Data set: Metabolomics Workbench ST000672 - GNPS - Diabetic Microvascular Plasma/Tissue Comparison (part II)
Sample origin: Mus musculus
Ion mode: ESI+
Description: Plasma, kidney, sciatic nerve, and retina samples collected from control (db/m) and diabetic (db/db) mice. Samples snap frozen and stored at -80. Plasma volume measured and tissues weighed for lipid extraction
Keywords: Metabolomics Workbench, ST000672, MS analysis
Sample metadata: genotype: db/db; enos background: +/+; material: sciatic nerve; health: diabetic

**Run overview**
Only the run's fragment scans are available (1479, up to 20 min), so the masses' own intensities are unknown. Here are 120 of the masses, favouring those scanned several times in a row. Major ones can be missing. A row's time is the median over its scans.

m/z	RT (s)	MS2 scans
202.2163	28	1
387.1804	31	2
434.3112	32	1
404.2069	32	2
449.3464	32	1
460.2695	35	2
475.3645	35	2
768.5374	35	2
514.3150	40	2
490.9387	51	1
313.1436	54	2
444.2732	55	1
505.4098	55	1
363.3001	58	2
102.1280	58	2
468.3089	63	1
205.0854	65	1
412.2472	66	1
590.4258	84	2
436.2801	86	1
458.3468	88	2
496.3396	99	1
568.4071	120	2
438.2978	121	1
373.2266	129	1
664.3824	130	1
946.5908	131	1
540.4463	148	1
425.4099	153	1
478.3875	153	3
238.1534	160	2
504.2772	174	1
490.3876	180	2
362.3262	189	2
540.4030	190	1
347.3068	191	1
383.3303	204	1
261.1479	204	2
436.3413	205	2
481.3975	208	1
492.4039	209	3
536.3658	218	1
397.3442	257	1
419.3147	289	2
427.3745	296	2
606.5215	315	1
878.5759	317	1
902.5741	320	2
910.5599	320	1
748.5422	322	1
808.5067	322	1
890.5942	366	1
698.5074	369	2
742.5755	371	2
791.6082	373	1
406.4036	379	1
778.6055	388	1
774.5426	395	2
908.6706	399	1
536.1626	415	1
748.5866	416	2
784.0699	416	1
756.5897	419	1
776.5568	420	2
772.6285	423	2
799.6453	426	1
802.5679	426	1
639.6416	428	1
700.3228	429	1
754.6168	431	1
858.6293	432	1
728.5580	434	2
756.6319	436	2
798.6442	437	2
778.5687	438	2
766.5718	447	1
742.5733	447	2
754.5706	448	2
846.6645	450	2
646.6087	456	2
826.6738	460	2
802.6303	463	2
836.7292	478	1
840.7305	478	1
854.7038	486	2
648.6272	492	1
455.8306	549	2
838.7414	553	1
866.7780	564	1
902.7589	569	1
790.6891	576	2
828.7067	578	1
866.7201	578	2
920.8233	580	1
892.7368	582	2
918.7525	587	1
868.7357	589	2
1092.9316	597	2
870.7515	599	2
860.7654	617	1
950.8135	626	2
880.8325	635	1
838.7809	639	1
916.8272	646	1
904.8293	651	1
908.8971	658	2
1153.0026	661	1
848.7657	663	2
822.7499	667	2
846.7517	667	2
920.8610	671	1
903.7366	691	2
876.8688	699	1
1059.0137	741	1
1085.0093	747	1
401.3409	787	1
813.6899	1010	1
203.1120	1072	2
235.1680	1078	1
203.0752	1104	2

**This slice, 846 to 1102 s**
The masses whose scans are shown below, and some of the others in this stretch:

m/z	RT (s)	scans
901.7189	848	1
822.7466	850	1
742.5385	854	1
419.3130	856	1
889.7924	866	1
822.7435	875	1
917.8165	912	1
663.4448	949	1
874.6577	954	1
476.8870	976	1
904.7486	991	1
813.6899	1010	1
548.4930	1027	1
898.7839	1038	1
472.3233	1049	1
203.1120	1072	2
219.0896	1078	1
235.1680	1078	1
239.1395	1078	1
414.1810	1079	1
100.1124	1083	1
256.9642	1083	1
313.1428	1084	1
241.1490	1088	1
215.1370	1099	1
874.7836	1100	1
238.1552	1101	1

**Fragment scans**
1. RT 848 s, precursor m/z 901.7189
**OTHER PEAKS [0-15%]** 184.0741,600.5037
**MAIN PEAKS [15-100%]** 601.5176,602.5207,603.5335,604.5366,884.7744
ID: Ion formula probably C48H101O14+. Another ion of the same compound would help confirm this.

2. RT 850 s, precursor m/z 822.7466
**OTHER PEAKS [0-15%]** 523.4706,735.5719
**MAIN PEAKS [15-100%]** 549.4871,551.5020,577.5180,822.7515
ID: Ion C51H100NO6+, likely [M+NH4]+ of C51H96O6; structure open. Likely class: Glycerolipids.
Peaks:
  822.7515 C51H100NO6+ (precursor)
  577.5180 C37H69O4+
  551.5020 C35H67O4+
  549.4871 C35H65O4+
  523.4706 C33H63O4+

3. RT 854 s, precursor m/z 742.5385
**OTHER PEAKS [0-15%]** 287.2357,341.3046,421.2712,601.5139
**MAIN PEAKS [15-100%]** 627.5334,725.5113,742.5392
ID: The ion is C41H77NO8P+. Likely class: Glycerophospholipids.
Peaks:
  742.5392 C41H77NO8P+ (precursor)
  725.5113 C41H74O8P+ (loss of NH3)
  421.2712 C21H42O6P+
  341.3046 C21H41O3+
  287.2357 C20H31O+

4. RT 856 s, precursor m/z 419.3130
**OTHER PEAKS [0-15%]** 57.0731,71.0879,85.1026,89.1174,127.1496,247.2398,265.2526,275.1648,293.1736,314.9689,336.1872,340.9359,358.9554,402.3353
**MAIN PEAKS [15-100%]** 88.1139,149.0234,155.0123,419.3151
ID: The ion is C26H43O4+. Likely class: Benzene and substituted derivatives.
Peaks:
  419.3151 C26H43O4+ (precursor)
  293.1736 C17H25O4+
  275.1648 C17H23O3+
  265.2526 C18H33O+
  149.0234 C8H5O3+
Structure candidates for C26H42O4 [M+H]+, most likely first:
  Diisononyl phthalate, CC(C)CCCCCCOC(=O)c1ccccc1C(=O)OCCCCCCC(C)C: 0.23
  bis(3,4,4-trimethylhexyl) benzene-1,2-dicarboxylate, CCC(C)(C)C(C)CCOC(=O)c1ccccc1C(=O)OCCC(C)C(C)(C)CC: 0.06
  bis(4,6-dimethylheptyl) benzene-1,2-dicarboxylate, CC(C)CC(C)CCCOC(=O)c1ccccc1C(=O)OCCCC(C)CC(C)C: 0.06
  bis(4,5-dimethylheptyl) benzene-1,2-dicarboxylate, CCC(C)C(C)CCCOC(=O)c1ccccc1C(=O)OCCCC(C)C(C)CC: 0.05
  bis(5-ethylheptyl) benzene-1,2-dicarboxylate, CCC(CC)CCCCOC(=O)c1ccccc1C(=O)OCCCCC(CC)CC: 0.04
  none of these: 0.56

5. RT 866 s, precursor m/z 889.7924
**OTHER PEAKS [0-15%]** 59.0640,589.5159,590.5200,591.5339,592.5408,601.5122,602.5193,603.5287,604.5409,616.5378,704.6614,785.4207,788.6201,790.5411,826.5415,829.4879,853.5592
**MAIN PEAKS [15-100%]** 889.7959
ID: Ion formula probably C55H105N2O6+. Another ion of the same compound would help confirm this.
Peaks:
  889.7959 C55H105N2O6+ (precursor)
  603.5287 C34H71N2O6+
  602.5193 C38H68NO4+
  601.5122 C34H69N2O6+

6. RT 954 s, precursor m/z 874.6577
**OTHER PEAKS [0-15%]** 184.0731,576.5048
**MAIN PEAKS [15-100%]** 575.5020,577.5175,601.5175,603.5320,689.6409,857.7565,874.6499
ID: Ion formula probably C48H93NO10P+.
Peaks:
  874.6499 C48H93NO10P+ (precursor)
  603.5320 C39H71O4+
  601.5175 C39H69O4+
  577.5175 C37H69O4+
  575.5020 C37H67O4+
  184.0731 C5H15NO4P+

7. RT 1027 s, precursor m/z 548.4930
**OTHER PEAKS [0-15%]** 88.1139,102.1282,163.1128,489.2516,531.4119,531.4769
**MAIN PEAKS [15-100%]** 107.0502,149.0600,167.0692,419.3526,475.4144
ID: Small ions: 163.1128 C11H15O+, 107.0502 C7H7O+, 102.1282 C6H16N+. No confident formula. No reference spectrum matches.

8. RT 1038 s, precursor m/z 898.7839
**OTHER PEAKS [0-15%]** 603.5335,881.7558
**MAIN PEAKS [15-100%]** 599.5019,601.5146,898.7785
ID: triacylglycerol; TG 54:5; C57H100O6; [M+NH4]+.
Peaks:
  898.7785 C57H104NO6+ (precursor)
  881.7558 C57H101O6+ (loss of NH3)
  603.5335 C39H71O4+
  599.5019 C39H67O4+

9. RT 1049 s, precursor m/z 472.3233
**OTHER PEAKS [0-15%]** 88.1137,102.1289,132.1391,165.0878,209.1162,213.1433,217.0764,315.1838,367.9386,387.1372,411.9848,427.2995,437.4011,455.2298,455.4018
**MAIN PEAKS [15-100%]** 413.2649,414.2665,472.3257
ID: Small ions: 132.1391 C7H18NO+, 102.1289 C6H16N+. No confident formula. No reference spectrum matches.

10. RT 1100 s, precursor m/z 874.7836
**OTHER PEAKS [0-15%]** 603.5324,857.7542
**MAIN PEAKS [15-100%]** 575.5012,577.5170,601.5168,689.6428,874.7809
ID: Lipid: TG 52:3 (C55H100O6, [M+NH4]+).
Peaks:
  874.7809 C55H104NO6+ (precursor)
  689.6428 C45H85O4+
  603.5324 C39H71O4+
  601.5168 C39H69O4+
  577.5170 C37H69O4+
  575.5012 C37H67O4+

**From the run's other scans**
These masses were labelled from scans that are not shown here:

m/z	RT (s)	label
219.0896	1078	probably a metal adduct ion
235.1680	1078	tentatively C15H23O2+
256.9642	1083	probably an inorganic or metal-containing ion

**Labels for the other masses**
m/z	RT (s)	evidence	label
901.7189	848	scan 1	tentatively C48H101O14+
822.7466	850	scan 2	probably C51H96O6 [M+NH4]+
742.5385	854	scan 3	C41H77NO8P+
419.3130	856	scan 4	C26H43O4+
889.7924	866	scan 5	tentatively C55H105N2O6+
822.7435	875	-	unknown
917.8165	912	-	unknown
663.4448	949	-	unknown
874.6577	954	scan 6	tentatively C48H93NO10P+
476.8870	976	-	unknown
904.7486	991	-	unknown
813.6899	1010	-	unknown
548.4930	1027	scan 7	unknown
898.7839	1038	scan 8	TG 54:5, C57H100O6 [M+NH4]+
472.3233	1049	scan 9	unknown
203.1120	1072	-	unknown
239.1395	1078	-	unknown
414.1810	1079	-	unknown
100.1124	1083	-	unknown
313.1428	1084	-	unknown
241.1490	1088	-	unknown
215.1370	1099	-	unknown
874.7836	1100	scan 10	TG 52:3, C55H100O6 [M+NH4]+
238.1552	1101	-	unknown